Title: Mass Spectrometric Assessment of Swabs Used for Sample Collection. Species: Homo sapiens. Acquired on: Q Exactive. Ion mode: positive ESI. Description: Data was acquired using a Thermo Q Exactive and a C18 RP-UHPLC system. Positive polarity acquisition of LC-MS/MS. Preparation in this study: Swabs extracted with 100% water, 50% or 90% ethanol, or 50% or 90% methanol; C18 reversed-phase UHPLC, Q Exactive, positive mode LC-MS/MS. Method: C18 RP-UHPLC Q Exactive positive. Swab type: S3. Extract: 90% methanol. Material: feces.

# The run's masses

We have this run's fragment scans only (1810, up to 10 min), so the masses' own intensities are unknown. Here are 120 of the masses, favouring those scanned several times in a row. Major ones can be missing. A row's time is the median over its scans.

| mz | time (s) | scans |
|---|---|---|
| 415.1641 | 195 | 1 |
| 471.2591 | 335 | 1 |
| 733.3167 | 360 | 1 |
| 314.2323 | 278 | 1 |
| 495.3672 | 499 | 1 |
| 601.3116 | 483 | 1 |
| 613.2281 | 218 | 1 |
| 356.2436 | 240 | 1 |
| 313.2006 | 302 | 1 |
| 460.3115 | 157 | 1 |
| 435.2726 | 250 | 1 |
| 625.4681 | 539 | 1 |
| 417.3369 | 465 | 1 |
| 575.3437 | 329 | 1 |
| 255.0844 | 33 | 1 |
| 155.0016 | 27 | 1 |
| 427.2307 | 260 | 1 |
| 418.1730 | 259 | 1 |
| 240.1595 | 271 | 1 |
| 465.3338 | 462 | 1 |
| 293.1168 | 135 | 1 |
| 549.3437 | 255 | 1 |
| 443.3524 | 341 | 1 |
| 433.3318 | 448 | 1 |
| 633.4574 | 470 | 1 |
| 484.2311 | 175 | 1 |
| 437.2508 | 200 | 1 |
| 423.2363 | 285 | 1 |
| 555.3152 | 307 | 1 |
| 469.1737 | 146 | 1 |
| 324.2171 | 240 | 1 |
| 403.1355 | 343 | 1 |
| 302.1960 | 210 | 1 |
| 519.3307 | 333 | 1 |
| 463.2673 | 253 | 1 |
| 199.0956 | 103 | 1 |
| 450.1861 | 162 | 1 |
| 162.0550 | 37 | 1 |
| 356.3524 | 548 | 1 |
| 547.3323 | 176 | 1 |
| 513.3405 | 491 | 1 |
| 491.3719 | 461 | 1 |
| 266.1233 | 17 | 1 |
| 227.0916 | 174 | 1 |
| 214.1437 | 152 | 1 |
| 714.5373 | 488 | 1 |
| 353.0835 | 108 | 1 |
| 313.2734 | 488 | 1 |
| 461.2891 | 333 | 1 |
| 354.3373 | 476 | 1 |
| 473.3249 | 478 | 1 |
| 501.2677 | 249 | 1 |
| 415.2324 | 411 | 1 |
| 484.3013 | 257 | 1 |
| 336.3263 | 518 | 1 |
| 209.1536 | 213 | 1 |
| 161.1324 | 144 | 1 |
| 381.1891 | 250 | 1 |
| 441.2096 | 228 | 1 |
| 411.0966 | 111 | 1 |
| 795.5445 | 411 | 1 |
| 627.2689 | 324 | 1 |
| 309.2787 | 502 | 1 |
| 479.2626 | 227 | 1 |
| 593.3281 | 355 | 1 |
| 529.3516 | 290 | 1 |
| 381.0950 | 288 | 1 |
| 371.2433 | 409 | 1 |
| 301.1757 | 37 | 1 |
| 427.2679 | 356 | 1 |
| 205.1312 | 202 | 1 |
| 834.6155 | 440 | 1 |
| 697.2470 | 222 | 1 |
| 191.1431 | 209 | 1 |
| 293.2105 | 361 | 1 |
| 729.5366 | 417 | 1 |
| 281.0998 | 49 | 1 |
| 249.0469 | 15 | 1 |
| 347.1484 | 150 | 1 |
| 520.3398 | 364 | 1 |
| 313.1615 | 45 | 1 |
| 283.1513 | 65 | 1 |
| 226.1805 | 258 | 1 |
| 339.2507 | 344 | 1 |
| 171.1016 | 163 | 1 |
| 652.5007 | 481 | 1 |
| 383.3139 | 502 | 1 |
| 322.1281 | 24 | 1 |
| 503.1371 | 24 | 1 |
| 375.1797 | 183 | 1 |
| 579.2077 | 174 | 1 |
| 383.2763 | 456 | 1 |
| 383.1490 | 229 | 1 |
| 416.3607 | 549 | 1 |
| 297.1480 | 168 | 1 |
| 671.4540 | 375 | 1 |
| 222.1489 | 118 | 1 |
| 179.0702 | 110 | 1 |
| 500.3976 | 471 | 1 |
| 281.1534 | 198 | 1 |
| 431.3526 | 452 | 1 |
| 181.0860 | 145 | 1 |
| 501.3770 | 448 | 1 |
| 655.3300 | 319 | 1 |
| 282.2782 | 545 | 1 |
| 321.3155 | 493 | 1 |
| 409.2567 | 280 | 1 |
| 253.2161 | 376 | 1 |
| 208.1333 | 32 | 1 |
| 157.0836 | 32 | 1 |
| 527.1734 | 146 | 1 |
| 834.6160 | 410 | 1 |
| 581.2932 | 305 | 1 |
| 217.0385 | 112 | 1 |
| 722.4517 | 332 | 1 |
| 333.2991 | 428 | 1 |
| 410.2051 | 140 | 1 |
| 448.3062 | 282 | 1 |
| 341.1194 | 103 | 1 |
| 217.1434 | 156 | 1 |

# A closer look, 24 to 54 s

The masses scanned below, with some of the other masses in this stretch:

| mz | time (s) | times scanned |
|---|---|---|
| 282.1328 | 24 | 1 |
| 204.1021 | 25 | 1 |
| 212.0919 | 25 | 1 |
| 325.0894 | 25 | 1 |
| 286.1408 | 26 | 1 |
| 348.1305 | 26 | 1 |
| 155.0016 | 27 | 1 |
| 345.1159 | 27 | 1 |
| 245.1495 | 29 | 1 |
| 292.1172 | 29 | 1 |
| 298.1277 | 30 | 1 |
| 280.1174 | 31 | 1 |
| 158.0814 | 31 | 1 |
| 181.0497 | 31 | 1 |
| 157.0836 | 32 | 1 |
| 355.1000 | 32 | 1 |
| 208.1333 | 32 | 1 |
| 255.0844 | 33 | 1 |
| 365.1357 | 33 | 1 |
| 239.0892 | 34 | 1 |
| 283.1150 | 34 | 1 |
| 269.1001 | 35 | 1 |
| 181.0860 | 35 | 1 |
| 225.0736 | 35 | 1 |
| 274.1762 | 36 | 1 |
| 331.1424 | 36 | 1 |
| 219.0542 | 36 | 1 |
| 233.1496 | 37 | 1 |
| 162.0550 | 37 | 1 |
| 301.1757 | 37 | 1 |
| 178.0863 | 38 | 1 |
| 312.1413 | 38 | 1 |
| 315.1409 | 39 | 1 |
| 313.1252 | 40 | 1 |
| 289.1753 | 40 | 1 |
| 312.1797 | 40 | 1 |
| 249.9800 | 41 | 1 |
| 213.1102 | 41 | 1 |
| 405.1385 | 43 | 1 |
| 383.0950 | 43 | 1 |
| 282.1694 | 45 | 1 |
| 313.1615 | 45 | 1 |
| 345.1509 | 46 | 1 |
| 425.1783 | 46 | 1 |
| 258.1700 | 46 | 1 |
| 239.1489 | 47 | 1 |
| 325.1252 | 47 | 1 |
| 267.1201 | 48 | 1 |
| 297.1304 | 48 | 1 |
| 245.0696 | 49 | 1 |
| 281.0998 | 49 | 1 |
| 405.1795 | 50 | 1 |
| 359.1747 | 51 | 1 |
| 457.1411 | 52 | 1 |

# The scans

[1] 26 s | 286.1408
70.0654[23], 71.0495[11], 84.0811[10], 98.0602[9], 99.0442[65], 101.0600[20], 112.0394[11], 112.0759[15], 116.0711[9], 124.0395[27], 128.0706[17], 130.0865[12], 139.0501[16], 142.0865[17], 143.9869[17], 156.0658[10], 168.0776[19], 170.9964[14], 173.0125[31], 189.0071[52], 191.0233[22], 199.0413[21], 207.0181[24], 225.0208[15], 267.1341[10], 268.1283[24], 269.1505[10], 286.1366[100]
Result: By mass alone: 156.0658 C7H10NO3+, 142.0865 C7H12NO2+, 139.0501 C6H7N2O2+, 130.0865 C6H12NO2+, 128.0706 C6H10NO2+, 124.0395 C6H6NO2+, 116.0711 C5H10NO2+, 112.0759 C6H10NO+, 112.0394 C5H6NO2+, 101.0600 C5H9O2+, 99.0442 C5H7O2+, 98.0602 C5H8NO+, 84.0811 C5H10N+, 71.0495 C4H7O+, 70.0654 C4H8N+. Commonly read as 70.0654 (proline immonium), though other structures fit. No confident formula. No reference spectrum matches.

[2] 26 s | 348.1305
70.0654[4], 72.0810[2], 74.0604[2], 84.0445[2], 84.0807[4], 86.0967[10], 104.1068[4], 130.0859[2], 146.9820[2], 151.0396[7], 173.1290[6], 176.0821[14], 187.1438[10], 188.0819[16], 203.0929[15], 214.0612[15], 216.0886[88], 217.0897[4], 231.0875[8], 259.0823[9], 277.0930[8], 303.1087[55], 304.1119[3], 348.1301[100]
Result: [M+H]+ of C15H17N5O5; probably Kinetin Riboside, OCC1OC(n2cnc3c(NCc4ccco4)ncnc32)C(O)C1O or a near isomer. Confidence 0.71.
Peaks: m/z 70.0654 C4H8N+ | m/z 84.0807 C5H10N+ | m/z 86.0967 C5H12N+ | m/z 151.0396 C8H7O3+ loss of C7H11N5O2 | m/z 176.0821 C9H10N3O+ loss of C6H8N2O4 | m/z 188.0819 C10H10N3O+ loss of C5H8N2O4 | m/z 203.0929 C10H11N4O+ loss of C5H7NO4 | m/z 214.0612 C11H8N3O2+ loss of C4H10N2O3 | m/z 216.0886 C10H10N5O+ loss of C5H8O4 | m/z 231.0875 C11H11N4O2+ loss of C4H7NO3 | m/z 259.0823 C12H11N4O3+ loss of C3H7NO2 | m/z 277.0930 C12H13N4O4+ loss of C3H5NO | m/z 303.1087 C14H15N4O4+ loss of CH3NO | m/z 348.1301 C15H18N5O5+ precursor
Chance of each structure for C15H17N5O5 [M+H]+: Kinetin Riboside, OCC1OC(n2cnc3c(NCc4ccco4)ncnc32)C(O)C1O (29%) | not listed (71%)

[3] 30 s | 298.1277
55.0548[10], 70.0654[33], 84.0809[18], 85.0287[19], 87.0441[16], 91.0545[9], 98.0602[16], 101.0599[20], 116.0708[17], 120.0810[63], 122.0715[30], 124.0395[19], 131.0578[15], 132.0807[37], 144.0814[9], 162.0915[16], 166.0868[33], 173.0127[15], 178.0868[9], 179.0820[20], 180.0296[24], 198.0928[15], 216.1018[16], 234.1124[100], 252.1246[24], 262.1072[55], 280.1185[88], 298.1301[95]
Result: C14H20NO6+; most likely C14H19NO6 as [M+H]+. No structure assigned. Confidence 0.93.
Peaks: m/z 55.0548 C4H7+ | m/z 70.0654 C4H8N+ | m/z 84.0809 C5H10N+ | m/z 85.0287 C4H5O2+ | m/z 87.0441 C4H7O2+ | m/z 91.0545 C7H7+ | m/z 98.0602 C5H8NO+ | m/z 101.0599 C5H9O2+ loss of C9H11NO4 | m/z 116.0708 C5H10NO2+ loss of C9H10O4 | m/z 120.0810 C8H10N+ loss of C6H10O6 | m/z 124.0395 C6H6NO2+ loss of C8H14O4 | m/z 132.0807 C9H10N+ loss of C5H10O6 | m/z 144.0814 C10H10N+ loss of C4H10O6 | m/z 162.0915 C10H12NO+ loss of C4H8O5 | m/z 166.0868 C9H12NO2+ loss of C5H8O4 | m/z 178.0868 C10H12NO2+ loss of C4H8O4 | m/z 180.0296 C8H6NO4+ loss of C6H14O2 | m/z 216.1018 C13H14NO2+ | m/z 234.1124 C13H16NO3+ loss of CH2O2 + H2O | m/z 262.1072 C14H16NO4+ loss of 2 H2O | m/z 280.1185 C14H18NO5+ loss of H2O | m/z 298.1301 C14H20NO6+ precursor
Chance of each structure for C14H19NO6 [M+H]+: O=C(O)C(Cc1ccccc1)NCC1(O)OCC(O)C1O (15%) | O=C(O)C(Cc1ccccc1)NCC(=O)C(O)C(O)CO (13%) | not listed (72%)

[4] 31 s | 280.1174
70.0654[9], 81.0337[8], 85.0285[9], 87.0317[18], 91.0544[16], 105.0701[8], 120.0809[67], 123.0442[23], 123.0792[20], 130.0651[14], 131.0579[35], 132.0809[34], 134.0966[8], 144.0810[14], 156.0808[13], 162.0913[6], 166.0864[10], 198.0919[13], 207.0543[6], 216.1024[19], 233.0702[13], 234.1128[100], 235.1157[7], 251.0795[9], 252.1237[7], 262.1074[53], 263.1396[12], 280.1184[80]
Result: Appears at about the same time as scan 3, and the two masses fit one molecule, C14H19NO6, as [M+H]+ there and [M+H-H2O]+ here. So this ion is probably C14H18NO5+.
Peaks: m/z 70.0654 C4H8N+ | m/z 81.0337 C5H5O+ loss of C9H13NO4 | m/z 85.0285 C4H5O2+ loss of C10H13NO3 | m/z 91.0544 C7H7+ loss of C7H11NO5 | m/z 105.0701 C8H9+ loss of C6H9NO5 | m/z 120.0809 C8H10N+ loss of C6H8O5 | m/z 123.0442 C7H7O2+ loss of C7H11NO3 | m/z 130.0651 C9H8N+ loss of C5H10O5 | m/z 132.0809 C9H10N+ loss of C5H8O5 | m/z 134.0966 C9H12N+ loss of C5H6O5 | m/z 144.0810 C10H10N+ loss of C4H8O5 | m/z 156.0808 C11H10N+ loss of C3H8O5 | m/z 162.0913 C10H12NO+ loss of C4H6O4 | m/z 166.0864 C9H12NO2+ loss of C5H6O3 | m/z 198.0919 C13H12NO+ | m/z 216.1024 C13H14NO2+ loss of CH2O2 + H2O | m/z 234.1128 C13H16NO3+ loss of CH2O2 | m/z 252.1237 C13H18NO4+ loss of CO | m/z 262.1074 C14H16NO4+ loss of H2O | m/z 280.1184 C14H18NO5+ precursor

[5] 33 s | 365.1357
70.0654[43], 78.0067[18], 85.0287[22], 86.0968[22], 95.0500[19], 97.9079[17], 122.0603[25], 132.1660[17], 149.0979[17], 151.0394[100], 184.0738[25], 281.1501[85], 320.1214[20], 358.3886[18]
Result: By mass alone: 122.0603 C7H8NO+, 86.0968 C5H12N+, 85.0287 C4H5O2+, 70.0654 C4H8N+. Commonly read as 70.0654 (proline immonium), though other structures fit. No confident formula. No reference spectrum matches.

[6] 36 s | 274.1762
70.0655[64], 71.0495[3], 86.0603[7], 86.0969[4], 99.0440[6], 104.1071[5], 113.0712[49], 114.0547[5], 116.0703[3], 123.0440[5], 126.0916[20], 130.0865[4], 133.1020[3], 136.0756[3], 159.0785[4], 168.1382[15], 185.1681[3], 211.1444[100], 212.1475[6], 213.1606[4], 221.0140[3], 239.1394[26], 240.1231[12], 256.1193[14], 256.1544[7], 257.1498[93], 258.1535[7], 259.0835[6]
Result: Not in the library, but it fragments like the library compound (CC(C)CC(NC(CCCNC(N)=O)C(=O)O)C(=O)O) offset by -15.9949 = -O. (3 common, 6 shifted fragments) Likely C12H23N3O4, observed as [M+H]+. Treat the relationship as a lead only.
Peaks: m/z 70.0655 C4H8N+ | m/z 86.0969 C5H12N+ loss of C7H12N2O4 | m/z 113.0712 C5H9N2O+ loss of C7H15NO3 | m/z 114.0547 C5H8NO2+ loss of C7H16N2O2 | m/z 116.0703 C5H10NO2+ loss of C7H14N2O2 | m/z 168.1382 C10H18NO+ loss of C2H6N2O3 | m/z 211.1444 C11H19N2O2+ loss of CH5NO2 | m/z 213.1606 C11H21N2O2+ loss of CH3NO2 | m/z 239.1394 C12H19N2O3+ loss of H2O + NH3 | m/z 257.1498 C12H21N2O4+ loss of NH3

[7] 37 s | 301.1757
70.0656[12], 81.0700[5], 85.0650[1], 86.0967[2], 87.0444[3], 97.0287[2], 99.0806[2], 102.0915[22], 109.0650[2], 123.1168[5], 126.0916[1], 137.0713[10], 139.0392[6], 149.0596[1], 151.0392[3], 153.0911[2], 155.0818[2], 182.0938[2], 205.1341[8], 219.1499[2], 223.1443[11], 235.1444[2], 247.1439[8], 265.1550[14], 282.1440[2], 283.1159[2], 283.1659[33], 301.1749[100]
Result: Composition C14H25N2O5+; not identified further. Confidence 0.94.
Peaks: m/z 70.0656 C4H8N+ | m/z 81.0700 C6H9+ | m/z 85.0650 C5H9O+ | m/z 86.0967 C5H12N+ | m/z 87.0444 C4H7O2+ | m/z 97.0287 C5H5O2+ | m/z 99.0806 C6H11O+ | m/z 102.0915 C5H12NO+ loss of C9H13NO4 | m/z 109.0650 C7H9O+ loss of C7H16N2O4 | m/z 123.1168 C9H15+ loss of C5H10N2O5 | m/z 126.0916 C7H12NO+ loss of C7H13NO4 | m/z 137.0713 C7H9N2O+ loss of C7H16O4 | m/z 139.0392 C7H7O3+ loss of C7H18N2O2 | m/z 149.0596 C9H9O2+ | m/z 151.0392 C8H7O3+ | m/z 153.0911 C9H13O2+ loss of C5H12N2O3 | m/z 155.0818 C7H11N2O2+ loss of C7H14O3 | m/z 205.1341 C12H17N2O+ | m/z 219.1499 C13H19N2O+ | m/z 223.1443 C12H19N2O2+ loss of C2H6O3 | m/z 235.1444 C13H19N2O2+ | m/z 247.1439 C14H19N2O2+ loss of 3 H2O | m/z 265.1550 C14H21N2O3+ loss of 2 H2O | m/z 283.1659 C14H23N2O4+ loss of H2O | m/z 301.1749 C14H25N2O5+ precursor

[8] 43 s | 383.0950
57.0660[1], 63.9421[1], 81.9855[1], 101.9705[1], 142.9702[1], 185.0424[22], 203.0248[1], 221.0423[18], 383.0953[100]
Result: C15H20NaO10+; most likely C15H20O10 as [M+Na]+. No structure assigned. Confidence 0.99.
Peaks: m/z 185.0424 C6H10NaO5+ loss of C9H10O5 | m/z 221.0423 C9H10NaO5+ loss of C6H10O5 | m/z 383.0953 C15H20NaO10+ precursor
Chance of each structure for C15H20O10 [M+Na]+: Glucosyringic acid, COc1cc(C(=O)O)cc(OC)c1OC1OC(CO)C(O)C(O)C1O (14%) | Benzoic acid + 1O, 2MeO, O-Hex, COc1cc(C(=O)OC2OC(CO)C(O)C(O)C2O)cc(OC)c1O (8%) | COc1cc(C(=O)OC2OC(CO)C(O)C(O)C2O)cc(O)c1OC (3%) | not listed (75%)

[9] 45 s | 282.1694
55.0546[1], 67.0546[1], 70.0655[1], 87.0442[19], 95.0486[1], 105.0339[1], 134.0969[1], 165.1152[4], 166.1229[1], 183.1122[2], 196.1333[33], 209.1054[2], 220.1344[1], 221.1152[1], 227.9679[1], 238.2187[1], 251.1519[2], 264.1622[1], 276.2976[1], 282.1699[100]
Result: Composition C15H24NO4+; not identified further. Confidence 0.99.
Peaks: m/z 87.0442 C4H7O2+ loss of C11H17NO2 | m/z 134.0969 C9H12N+ loss of C6H12O4 | m/z 165.1152 C10H15NO+• | m/z 166.1229 C10H16NO+ loss of C5H8O3 | m/z 196.1333 C11H18NO2+ loss of C4H6O2 | m/z 220.1344 C13H18NO2+ loss of C2H6O2 | m/z 282.1699 C15H24NO4+ precursor

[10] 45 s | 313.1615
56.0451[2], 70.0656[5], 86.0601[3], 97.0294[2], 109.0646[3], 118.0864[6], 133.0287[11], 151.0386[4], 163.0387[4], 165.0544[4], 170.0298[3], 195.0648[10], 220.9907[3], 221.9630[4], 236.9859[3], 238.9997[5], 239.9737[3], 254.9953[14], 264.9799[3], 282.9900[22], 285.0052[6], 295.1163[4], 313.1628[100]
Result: By mass alone: 118.0864 C5H12NO2+, 109.0646 C7H9O+, 86.0601 C4H8NO+, 70.0656 C4H8N+. Commonly read as 70.0656 (proline immonium), though other structures fit. No confident formula. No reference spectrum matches.

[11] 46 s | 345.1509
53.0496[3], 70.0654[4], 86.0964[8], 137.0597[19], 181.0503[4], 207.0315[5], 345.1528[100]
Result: By mass alone: 86.0964 C5H12N+, 70.0654 C4H8N+. Commonly read as 86.0964 (leucine or isoleucine immonium), 70.0654 (proline immonium), though other structures fit. No confident formula. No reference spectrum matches.

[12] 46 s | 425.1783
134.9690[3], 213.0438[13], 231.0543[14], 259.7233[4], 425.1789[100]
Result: Composition C19H30NaO9+; not identified further. This ion alone may not settle the call.

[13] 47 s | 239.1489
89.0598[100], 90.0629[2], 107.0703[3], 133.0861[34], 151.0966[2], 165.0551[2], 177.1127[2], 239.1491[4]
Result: Likely pentaethylene glycol, OCCOCCOCCOCCOCCO (C10H22O6, [M+H]+). Confidence 0.90. Class: Organooxygen compounds.
Peaks: m/z 89.0598 C4H9O2+ (*CCOCCO) | m/z 239.1491 C10H23O6+ precursor
Chance of each structure for C10H22O6 [M+H]+: pentaethylene glycol, OCCOCCOCCOCCOCCO (90%) | not listed (10%)

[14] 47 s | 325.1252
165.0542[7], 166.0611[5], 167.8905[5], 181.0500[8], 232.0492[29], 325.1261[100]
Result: Tentative composition C14H22NaO7+. This scan alone may not settle the call.

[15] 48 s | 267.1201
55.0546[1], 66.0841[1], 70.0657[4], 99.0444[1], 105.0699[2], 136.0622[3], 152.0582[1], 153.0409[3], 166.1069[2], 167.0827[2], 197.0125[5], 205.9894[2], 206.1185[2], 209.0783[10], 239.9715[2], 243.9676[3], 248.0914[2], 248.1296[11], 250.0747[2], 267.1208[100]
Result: By mass alone: 136.0622 C5H6N5+, 105.0699 C8H9+, 99.0444 C5H7O2+, 70.0657 C4H8N+, 55.0546 C4H7+. Commonly read as 136.0622 (protonated adenine), 70.0657 (proline immonium), though other structures fit. No confident formula. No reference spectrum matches.

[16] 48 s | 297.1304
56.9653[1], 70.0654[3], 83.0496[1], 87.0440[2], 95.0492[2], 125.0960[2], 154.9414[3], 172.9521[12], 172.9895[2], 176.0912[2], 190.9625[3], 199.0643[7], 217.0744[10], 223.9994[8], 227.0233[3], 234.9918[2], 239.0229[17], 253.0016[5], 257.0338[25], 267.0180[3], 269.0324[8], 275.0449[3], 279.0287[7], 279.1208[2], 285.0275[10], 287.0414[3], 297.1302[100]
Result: By mass alone: 95.0492 C6H7O+, 87.0440 C4H7O2+, 83.0496 C5H7O+, 70.0654 C4H8N+. No confident formula. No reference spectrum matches.

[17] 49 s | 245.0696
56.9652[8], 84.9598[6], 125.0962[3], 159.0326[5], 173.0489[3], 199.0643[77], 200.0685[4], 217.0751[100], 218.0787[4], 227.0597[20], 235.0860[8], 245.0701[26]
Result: Likely metal adduct ion. Confidence 0.85.

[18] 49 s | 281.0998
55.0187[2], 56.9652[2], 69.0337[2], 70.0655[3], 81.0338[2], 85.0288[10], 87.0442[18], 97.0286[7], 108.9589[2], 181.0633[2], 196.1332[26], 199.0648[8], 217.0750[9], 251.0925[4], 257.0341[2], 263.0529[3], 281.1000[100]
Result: By mass alone: 97.0286 C5H5O2+, 87.0442 C4H7O2+, 85.0288 C4H5O2+, 81.0338 C5H5O+, 70.0655 C4H8N+, 69.0337 C4H5O+. No confident formula. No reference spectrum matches.

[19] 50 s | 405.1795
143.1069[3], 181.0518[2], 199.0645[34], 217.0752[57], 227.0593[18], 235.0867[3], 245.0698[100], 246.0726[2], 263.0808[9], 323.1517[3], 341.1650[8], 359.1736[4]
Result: Ranked ion formulas (unconfirmed): C16H29N4O6S+ 0.12. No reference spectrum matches.

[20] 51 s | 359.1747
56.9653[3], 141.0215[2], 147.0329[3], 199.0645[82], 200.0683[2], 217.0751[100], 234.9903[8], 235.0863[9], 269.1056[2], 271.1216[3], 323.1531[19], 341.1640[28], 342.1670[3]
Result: Losses from the precursor: H2O to 341.1640, 2 H2O to 323.1531. Ranked ion formulas (unconfirmed): C14H33O6P2+ 0.72; C15H27N4O4S+ 0.28. If right, neutral C14H32O6P2, [M+H]+. Assuming C14H33O6P2+: assigned ions: 341.1640 C14H31O5P2+, 323.1531 C14H29O4P2+, 235.0863 C6H21O5P2+, 217.0751 C6H19O4P2+, 199.0645 C6H17O3P2+. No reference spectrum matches.

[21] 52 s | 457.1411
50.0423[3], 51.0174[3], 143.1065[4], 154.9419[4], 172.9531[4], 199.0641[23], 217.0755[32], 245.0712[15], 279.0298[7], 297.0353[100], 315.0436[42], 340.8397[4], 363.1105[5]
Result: No confident formula. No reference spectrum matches.

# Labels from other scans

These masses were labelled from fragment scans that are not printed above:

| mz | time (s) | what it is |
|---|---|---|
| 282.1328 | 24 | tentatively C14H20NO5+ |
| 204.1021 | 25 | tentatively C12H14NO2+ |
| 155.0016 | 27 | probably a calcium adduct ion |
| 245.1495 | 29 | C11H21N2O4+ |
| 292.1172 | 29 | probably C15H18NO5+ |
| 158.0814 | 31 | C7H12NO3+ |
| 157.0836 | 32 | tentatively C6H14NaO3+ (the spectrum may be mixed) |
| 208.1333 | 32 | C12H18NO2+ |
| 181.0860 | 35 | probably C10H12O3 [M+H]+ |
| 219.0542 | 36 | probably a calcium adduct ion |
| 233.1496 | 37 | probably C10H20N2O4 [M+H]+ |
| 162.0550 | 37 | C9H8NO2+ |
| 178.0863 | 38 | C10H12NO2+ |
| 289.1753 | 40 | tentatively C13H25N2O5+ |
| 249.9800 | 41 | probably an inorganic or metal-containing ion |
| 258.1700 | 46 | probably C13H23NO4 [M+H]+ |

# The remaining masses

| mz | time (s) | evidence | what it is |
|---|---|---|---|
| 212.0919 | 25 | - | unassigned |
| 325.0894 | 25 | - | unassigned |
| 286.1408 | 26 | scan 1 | unassigned |
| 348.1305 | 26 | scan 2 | likely Kinetin Riboside or an isomer, C15H17N5O5 [M+H]+ |
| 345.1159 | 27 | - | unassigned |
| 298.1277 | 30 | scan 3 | probably C14H19NO6 [M+H]+ |
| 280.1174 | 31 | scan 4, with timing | probably [M+H-H2O]+ of the molecule that gives 298.1277 (C14H19NO6) |
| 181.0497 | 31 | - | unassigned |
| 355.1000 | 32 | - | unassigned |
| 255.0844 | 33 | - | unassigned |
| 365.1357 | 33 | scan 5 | unassigned |
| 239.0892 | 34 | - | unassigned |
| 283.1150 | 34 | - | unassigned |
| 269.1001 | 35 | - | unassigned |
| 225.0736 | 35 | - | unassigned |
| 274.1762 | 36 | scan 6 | probably C12H23N3O4 [M+H]+ |
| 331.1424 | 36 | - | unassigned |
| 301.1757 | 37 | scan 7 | C14H25N2O5+ |
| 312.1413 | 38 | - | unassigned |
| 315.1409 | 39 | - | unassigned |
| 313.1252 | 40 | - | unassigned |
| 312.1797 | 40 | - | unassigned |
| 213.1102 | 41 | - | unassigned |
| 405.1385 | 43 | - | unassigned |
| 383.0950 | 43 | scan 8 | probably C15H20O10 [M+Na]+ |
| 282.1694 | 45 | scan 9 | C15H24NO4+ |
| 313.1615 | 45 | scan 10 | unassigned |
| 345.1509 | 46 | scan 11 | unassigned |
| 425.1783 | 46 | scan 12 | probably C19H30NaO9+ |
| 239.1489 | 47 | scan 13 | likely pentaethylene glycol, C10H22O6 [M+H]+, usually a lab contaminant |
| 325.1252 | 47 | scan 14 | tentatively C14H22NaO7+ |
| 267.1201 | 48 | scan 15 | unassigned |
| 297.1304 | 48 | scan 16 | unassigned |
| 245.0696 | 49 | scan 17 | probably a metal adduct ion |
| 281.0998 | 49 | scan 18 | unassigned |
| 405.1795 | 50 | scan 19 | unassigned |
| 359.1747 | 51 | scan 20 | unassigned |
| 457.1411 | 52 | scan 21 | unassigned |

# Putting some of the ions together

- At 30 s, 2 masses probably come from one molecule, C14H19NO6: 298.1277 [M+H]+ and 280.1174 [M+H-H2O]+.